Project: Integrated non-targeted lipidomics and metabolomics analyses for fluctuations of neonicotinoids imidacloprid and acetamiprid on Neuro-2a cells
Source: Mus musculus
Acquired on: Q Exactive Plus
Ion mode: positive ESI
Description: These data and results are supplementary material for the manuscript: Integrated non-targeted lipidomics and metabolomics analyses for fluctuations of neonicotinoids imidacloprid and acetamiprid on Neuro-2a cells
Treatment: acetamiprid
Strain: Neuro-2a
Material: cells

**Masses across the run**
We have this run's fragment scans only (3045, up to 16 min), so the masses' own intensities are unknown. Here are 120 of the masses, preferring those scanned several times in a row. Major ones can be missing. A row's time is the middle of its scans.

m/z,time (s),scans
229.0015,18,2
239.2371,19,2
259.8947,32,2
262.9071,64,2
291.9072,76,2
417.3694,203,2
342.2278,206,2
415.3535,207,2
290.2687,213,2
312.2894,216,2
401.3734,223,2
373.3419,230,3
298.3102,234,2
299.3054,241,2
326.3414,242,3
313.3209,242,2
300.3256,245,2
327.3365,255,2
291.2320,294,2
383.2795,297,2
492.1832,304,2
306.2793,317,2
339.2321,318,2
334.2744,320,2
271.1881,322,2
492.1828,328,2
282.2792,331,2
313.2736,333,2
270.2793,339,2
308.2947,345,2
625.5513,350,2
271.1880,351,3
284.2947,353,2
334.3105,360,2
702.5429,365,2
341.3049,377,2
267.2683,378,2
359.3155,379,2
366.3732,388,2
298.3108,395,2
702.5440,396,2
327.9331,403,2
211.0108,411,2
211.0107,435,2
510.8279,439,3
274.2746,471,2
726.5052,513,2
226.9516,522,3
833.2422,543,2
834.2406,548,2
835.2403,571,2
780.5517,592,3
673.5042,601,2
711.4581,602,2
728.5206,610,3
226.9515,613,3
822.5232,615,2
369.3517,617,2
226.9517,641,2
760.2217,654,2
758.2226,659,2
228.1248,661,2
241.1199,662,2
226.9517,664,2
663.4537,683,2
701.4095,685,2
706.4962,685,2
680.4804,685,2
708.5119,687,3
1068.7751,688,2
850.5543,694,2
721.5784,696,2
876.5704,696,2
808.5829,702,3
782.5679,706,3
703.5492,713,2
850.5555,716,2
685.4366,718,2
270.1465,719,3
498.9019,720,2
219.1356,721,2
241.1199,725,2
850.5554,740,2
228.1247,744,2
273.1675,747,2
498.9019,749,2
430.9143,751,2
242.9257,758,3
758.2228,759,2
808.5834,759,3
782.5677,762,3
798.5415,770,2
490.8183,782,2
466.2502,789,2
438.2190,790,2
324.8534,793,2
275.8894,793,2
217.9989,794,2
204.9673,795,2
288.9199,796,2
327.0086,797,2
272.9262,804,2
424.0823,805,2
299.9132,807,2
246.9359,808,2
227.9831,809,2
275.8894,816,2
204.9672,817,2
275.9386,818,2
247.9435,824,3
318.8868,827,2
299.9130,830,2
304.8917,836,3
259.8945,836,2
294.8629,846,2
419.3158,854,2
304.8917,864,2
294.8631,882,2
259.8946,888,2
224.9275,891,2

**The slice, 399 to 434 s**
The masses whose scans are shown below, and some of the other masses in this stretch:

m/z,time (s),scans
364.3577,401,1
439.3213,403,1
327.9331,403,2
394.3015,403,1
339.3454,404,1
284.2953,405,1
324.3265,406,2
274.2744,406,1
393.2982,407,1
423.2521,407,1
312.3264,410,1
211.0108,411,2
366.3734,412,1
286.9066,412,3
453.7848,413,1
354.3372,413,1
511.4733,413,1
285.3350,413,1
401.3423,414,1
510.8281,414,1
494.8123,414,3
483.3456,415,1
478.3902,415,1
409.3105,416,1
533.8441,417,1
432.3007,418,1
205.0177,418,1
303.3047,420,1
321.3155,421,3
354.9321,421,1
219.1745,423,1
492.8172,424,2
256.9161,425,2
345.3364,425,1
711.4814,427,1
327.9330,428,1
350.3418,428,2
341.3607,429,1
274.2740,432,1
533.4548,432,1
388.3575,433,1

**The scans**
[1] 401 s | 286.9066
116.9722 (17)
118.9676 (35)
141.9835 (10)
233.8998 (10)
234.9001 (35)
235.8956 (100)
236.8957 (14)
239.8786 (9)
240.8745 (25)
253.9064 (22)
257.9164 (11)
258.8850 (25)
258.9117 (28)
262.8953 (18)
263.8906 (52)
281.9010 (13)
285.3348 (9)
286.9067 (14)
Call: Likely inorganic or metal-containing ion. Confidence 0.80.

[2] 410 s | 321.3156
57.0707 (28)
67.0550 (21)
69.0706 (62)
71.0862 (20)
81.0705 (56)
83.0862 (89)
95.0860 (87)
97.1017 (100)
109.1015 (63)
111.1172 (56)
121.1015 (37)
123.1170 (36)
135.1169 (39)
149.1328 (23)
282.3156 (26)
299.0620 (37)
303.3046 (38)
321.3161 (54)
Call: The ion is C22H41O+. A better scan would help confirm this. Confidence 0.93.
Peaks: 321.3161 C22H41O+ (precursor); 303.3046 C22H39+ (H2O lost); 149.1328 C11H17+; 135.1169 C10H15+; 123.1170 C9H15+; 121.1015 C9H13+; 111.1172 C8H15+; 109.1015 C8H13+; 97.1017 C7H13+; 95.0860 C7H11+; 83.0862 C6H11+; 81.0705 C6H9+; 71.0862 C5H11+; 69.0706 C5H9+; 67.0550 C5H7+; 57.0707 C4H9+

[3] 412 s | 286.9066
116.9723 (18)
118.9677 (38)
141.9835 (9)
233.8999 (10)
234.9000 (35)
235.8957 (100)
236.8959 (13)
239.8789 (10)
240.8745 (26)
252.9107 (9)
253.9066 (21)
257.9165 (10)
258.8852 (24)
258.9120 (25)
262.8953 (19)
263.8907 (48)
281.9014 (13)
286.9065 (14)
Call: Likely inorganic or metal-containing ion. Confidence 0.80.

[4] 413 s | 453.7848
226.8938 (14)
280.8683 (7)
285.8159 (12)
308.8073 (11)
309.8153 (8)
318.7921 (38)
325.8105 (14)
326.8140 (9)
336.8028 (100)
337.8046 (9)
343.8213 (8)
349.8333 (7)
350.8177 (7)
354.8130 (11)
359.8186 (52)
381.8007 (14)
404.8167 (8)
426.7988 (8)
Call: Likely inorganic or metal-containing ion. Confidence 0.80.

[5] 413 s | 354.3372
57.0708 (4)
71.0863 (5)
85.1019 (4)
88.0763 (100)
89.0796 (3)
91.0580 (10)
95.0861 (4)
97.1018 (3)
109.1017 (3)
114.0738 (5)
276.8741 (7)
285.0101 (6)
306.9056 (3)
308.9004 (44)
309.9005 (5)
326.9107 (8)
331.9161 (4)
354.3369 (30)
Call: C22H44NO2+; most likely C22H43NO2 as [M+H]+. No structure assigned. Confidence 0.80.
Peaks: 354.3369 C22H44NO2+ (precursor); 95.0861 C7H11+; 88.0763 C4H10NO+; 71.0863 C5H11+

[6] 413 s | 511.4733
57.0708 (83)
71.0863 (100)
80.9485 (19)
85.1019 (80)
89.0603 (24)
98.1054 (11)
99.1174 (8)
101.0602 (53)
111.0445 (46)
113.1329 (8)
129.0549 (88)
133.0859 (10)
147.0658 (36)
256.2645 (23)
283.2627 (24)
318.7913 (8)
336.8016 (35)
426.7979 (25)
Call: The ion is C32H63O4+. Confidence 0.94. Class: Fatty Acyls. A better scan would help confirm this.
Peaks: 147.0658 C6H11O4+; 129.0549 C6H9O3+; 113.1329 C8H17+; 111.0445 C6H7O2+; 101.0602 C5H9O2+; 99.1174 C7H15+; 85.1019 C6H13+; 71.0863 C5H11+; 57.0708 C4H9+

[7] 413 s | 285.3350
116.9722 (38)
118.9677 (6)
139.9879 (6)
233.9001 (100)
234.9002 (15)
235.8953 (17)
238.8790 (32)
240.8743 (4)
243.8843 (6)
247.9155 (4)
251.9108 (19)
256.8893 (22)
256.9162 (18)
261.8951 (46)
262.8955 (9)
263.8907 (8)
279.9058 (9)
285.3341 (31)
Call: Likely inorganic or metal-containing ion. Confidence 0.80.

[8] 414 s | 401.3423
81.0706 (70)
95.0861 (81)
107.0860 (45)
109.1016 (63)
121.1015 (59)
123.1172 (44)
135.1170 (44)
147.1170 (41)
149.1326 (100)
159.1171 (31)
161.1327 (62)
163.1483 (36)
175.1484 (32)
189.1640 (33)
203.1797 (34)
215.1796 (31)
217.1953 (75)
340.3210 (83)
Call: The ion is C27H45O2+. Confidence 1.00. Class: Steroids and steroid derivatives.
Ranked candidates for C27H46O3 [M+H-H2O]+: 3beta-Hydroxy-5beta-cholestan-26-oic acid, CC(CCCC(C)C1CCC2C3CCC4CC(O)CCC4(C)C3CCC12C)C(=O)O (0.26); CC(CCCC(C)C1CCC2C3CCC4CCCC(O)C4(C)C3CCC12C)C(=O)O (0.04); CCC1CC2C3CCC(C(C)CC(C)C(=O)O)C3(C)CCC2C2(C)CCC(O)CC12 (0.03); none of these (0.67)
Peaks: 217.1953 C16H25+; 215.1796 C16H23+; 203.1797 C15H23+; 189.1640 C14H21+; 175.1484 C13H19+; 163.1483 C12H19+; 161.1327 C12H17+; 159.1171 C12H15+; 149.1326 C11H17+; 147.1170 C11H15+; 135.1170 C10H15+; 123.1172 C9H15+; 121.1015 C9H13+; 109.1016 C8H13+; 107.0860 C8H11+; 95.0861 C7H11+; 81.0706 C6H9+

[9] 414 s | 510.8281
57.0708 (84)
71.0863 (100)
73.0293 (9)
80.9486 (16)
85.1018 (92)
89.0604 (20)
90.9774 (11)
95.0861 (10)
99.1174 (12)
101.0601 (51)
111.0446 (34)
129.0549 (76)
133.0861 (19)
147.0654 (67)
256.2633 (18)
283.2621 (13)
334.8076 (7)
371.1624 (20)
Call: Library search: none. No formula scored well. Small ions: 133.0861 C6H13O3+, 129.0549 C6H9O3+, 111.0446 C6H7O2+, 101.0601 C5H9O2+, 99.1174 C7H15+, 95.0861 C7H11+, 89.0604 C4H9O2+, 85.1018 C6H13+, 73.0293 C3H5O2+, 71.0863 C5H11+.

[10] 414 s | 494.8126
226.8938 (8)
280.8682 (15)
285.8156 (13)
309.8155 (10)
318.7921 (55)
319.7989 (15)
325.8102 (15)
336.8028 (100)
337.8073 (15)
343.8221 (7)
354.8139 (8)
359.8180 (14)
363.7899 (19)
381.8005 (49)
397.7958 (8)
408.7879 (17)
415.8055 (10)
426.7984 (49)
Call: Likely inorganic or metal-containing ion. Confidence 0.80.

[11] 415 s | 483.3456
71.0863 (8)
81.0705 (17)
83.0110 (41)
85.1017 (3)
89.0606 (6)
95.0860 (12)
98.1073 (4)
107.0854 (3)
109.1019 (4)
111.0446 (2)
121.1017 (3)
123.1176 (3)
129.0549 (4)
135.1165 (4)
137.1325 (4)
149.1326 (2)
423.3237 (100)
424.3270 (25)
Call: C29H48NaO4+; most likely C29H48O4 as [M+Na]+. No structure assigned. Confidence 0.86.
Ranked candidates for C29H48O4 [M+Na]+: CCC1C(OC(C)=O)C2C3CCC(C(C)CCC(=O)OC)C3(C)CCC2C2(C)CCCCC12 (0.06); CC(=O)OC1CCC2(C)C3CCC4(C)C(C(C)CCCC(C)C)CCC4C3CC(=O)C2(O)C1 (0.06); COC(=O)CCCCC(C)C1CCC2C3CCC4CC(OC(C)=O)CCC4(C)C3CCC12C (0.06); none of these (0.82)
Peaks: 423.3237 C27H44NaO2+ (C2H4O2 lost); 137.1325 C10H17+; 109.1019 C8H13+; 95.0860 C7H11+; 83.0110 C2H4NaO2+; 81.0705 C6H9+; 71.0863 C5H11+

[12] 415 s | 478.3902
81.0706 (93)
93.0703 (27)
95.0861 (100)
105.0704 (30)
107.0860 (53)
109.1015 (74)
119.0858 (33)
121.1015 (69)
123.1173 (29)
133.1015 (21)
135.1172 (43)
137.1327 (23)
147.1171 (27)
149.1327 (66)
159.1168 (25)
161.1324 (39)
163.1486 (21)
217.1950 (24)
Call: Comes out with scan 11, and the two masses fit one molecule, C29H48O4, as [M+Na]+ there and [M+NH4]+ here. That would make the ion C29H52NO4+.
Peaks: 217.1950 C16H25+; 163.1486 C12H19+; 161.1324 C12H17+; 159.1168 C12H15+; 149.1327 C11H17+; 147.1171 C11H15+; 137.1327 C10H17+; 135.1172 C10H15+; 133.1015 C10H13+; 123.1173 C9H15+; 121.1015 C9H13+; 119.0858 C9H11+; 109.1015 C8H13+; 107.0860 C8H11+; 105.0704 C8H9+; 95.0861 C7H11+; 93.0703 C7H9+; 81.0706 C6H9+

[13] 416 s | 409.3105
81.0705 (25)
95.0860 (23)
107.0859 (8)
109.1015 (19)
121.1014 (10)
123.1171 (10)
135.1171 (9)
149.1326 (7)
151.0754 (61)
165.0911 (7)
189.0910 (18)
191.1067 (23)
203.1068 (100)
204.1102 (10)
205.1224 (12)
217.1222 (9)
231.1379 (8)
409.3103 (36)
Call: The ion is C28H41O2+. Confidence 0.99. Class: Prenol lipids.
Ranked candidates for C28H42O3 [M+H-H2O]+: 13'-Hydroxy-gamma-tocotrienol, CC(=CCCC(C)=CCCC(C)=CCCC1(C)CCc2cc(O)c(C)c(C)c2O1)CO (0.12); none of these (0.88)
Peaks: 409.3103 C28H41O2+ (precursor); 231.1379 C15H19O2+; 217.1222 C14H17O2+; 205.1224 C13H17O2+; 203.1068 C13H15O2+; 191.1067 C12H15O2+; 189.0910 C12H13O2+; 165.0911 C10H13O2+; 151.0754 C9H11O2+; 149.1326 C11H17+; 135.1171 C10H15+; 123.1171 C9H15+; 121.1014 C9H13+; 109.1015 C8H13+; 107.0859 C8H11+; 95.0860 C7H11+; 81.0705 C6H9+

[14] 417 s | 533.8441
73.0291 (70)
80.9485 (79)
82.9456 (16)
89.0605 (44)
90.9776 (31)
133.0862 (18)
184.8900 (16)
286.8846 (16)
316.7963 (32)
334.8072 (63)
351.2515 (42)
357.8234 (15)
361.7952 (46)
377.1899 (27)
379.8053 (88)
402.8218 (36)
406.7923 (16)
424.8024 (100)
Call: Likely inorganic or metal-containing ion. Confidence 0.80.

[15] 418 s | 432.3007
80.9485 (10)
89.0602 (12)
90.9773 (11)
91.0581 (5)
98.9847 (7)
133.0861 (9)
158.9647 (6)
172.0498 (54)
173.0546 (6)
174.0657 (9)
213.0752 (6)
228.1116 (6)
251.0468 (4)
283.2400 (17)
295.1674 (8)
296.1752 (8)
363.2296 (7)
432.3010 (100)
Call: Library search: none. No formula scored well. Small ions: 133.0861 C6H13O3+, 89.0602 C4H9O2+.

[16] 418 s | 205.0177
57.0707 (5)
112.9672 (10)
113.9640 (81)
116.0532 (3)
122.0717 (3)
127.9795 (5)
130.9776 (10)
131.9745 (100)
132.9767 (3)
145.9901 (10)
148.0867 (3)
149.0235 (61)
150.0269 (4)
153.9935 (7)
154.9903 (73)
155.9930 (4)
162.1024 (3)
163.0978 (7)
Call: Likely iron adduct ion: FeC7H9N4+. Confidence 0.86.

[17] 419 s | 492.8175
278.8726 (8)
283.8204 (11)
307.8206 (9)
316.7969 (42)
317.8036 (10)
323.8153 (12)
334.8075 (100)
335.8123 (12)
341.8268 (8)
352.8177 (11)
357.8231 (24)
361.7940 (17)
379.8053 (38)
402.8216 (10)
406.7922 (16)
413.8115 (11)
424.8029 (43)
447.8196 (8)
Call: Likely inorganic or metal-containing ion. Confidence 0.80.

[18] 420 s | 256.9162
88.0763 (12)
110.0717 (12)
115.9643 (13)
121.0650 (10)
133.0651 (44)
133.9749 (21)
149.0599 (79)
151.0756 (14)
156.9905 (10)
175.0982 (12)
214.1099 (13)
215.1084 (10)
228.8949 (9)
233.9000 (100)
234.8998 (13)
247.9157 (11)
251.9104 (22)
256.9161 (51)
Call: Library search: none. No formula scored well.

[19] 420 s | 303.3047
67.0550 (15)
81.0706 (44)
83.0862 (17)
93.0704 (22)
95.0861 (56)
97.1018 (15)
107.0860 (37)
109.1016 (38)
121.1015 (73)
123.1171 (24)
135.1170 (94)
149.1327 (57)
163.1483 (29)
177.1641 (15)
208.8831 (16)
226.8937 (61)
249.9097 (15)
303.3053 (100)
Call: The ion is C22H39+. Confidence 0.98.
Ranked candidates for C22H40O [M+H-H2O]+: 2-ethyl-3-[(2Z,5Z)-octadeca-2,5-dienyl]oxirane, CCCCCCCCCCCCC=CCC=CCC1OC1CC (0.05); CCC=CCC=CCC=CC(O)CCCCCCCCCCC (in silico) (0.03); 2-dodecyl-3-[(2Z,5Z)-octa-2,5-dienyl]oxirane, CCC=CCC=CCC1OC1CCCCCCCCCCCC (0.03); none of these (0.89)
Peaks: 303.3053 C22H39+ (precursor); 177.1641 C13H21+; 163.1483 C12H19+; 149.1327 C11H17+; 135.1170 C10H15+; 123.1171 C9H15+; 121.1015 C9H13+; 109.1016 C8H13+; 107.0860 C8H11+; 97.1018 C7H13+; 95.0861 C7H11+; 93.0704 C7H9+; 83.0862 C6H11+; 81.0706 C6H9+; 67.0550 C5H7+

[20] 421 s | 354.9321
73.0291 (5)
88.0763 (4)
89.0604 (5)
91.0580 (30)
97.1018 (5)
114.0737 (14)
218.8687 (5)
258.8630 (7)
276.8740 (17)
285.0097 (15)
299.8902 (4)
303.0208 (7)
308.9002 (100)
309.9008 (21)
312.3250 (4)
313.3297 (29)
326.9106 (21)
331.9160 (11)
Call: Likely inorganic or metal-containing ion. Confidence 0.80.

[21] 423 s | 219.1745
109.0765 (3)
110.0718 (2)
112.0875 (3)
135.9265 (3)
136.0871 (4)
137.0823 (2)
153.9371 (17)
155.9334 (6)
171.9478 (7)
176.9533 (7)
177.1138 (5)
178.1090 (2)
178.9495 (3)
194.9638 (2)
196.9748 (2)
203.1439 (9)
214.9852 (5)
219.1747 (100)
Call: Ion formula probably C15H23O+.

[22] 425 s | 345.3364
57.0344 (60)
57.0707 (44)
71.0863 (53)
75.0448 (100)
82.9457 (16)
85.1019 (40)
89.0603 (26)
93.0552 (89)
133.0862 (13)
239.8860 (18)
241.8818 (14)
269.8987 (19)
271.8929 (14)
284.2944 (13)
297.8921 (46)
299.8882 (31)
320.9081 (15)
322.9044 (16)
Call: Lipid MG O-18:0 (C21H44O3, [M+H]+); chains and positions are not fixed. Confidence 0.99.
Peaks: 93.0552 C3H9O3+; 85.1019 C6H13+; 75.0448 C3H7O2+; 71.0863 C5H11+; 57.0707 C4H9+; 57.0344 C3H5O+

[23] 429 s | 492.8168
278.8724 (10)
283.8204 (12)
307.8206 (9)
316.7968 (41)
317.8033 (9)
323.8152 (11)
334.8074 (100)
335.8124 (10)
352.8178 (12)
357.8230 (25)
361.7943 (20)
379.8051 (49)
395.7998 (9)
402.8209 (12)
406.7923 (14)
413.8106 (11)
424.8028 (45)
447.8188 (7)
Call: Likely inorganic or metal-containing ion. Confidence 0.80.

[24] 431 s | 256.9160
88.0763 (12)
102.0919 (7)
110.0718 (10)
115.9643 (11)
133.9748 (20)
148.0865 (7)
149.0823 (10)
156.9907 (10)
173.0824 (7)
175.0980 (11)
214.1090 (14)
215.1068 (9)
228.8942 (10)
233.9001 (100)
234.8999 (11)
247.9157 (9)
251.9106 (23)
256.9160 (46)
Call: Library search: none. No formula scored well.

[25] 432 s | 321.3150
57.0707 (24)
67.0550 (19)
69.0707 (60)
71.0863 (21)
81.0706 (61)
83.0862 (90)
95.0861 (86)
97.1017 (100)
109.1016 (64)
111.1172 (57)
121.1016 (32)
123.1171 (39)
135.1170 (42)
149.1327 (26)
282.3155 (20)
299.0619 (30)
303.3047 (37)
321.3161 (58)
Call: The ion is C22H41O+. A better scan would help confirm this. Confidence 0.92.
Peaks: 321.3161 C22H41O+ (precursor); 303.3047 C22H39+ (H2O lost); 149.1327 C11H17+; 135.1170 C10H15+; 123.1171 C9H15+; 121.1016 C9H13+; 111.1172 C8H15+; 109.1016 C8H13+; 97.1017 C7H13+; 95.0861 C7H11+; 83.0862 C6H11+; 81.0706 C6H9+; 71.0863 C5H11+; 69.0707 C5H9+; 67.0550 C5H7+; 57.0707 C4H9+

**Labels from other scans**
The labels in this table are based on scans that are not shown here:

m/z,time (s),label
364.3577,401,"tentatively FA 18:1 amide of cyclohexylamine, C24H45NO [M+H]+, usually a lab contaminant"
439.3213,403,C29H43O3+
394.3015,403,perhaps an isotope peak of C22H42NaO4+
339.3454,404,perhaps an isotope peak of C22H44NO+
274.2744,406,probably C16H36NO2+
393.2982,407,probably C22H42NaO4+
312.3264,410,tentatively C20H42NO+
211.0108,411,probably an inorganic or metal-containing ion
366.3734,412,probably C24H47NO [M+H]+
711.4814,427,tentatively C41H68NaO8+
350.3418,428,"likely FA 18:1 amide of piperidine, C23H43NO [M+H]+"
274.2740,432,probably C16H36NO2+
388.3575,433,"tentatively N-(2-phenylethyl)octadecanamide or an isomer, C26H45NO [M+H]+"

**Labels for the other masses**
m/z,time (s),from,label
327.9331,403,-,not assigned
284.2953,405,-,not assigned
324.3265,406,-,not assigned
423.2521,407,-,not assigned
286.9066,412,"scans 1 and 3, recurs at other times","probably an inorganic or metal-containing ion (perhaps background, or a peak's tail)"
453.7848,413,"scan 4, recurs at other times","probably an inorganic or metal-containing ion (perhaps background, or a peak's tail)"
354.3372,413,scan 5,probably C22H43NO2 [M+H]+
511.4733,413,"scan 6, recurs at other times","probably C32H63O4+ (perhaps background, or a peak's tail)"
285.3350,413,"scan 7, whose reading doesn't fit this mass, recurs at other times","not assigned (perhaps background, or a peak's tail)"
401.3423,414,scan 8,C27H45O2+
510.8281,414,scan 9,not assigned
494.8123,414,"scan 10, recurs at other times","probably an inorganic or metal-containing ion (perhaps background, or a peak's tail)"
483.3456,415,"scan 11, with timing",probably [M+Na]+ of the molecule that gives 478.3902 (C29H48O4)
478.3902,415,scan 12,probably C29H48O4 [M+NH4]+
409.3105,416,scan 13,C28H41O2+
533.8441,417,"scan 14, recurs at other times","probably an inorganic or metal-containing ion (perhaps background, or a peak's tail)"
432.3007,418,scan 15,not assigned
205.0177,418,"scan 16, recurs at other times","probably an iron adduct ion (perhaps background, or a peak's tail)"
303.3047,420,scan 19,C22H39+
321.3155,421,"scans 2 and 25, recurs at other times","probably C22H41O+ (perhaps background, or a peak's tail)"
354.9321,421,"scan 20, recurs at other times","probably an inorganic or metal-containing ion (perhaps background, or a peak's tail)"
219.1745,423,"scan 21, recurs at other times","tentatively C15H23O+ (perhaps background, or a peak's tail)"
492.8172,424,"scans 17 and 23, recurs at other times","probably an inorganic or metal-containing ion (perhaps background, or a peak's tail)"
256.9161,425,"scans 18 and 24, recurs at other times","not assigned (perhaps background, or a peak's tail)"
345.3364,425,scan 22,"MG O-18:0, C21H44O3 [M+H]+"
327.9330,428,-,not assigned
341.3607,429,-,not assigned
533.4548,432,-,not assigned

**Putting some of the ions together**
- At 415 s, 2 masses probably come from one molecule, C29H48O4: 478.3902 [M+NH4]+ and 483.3456 [M+Na]+.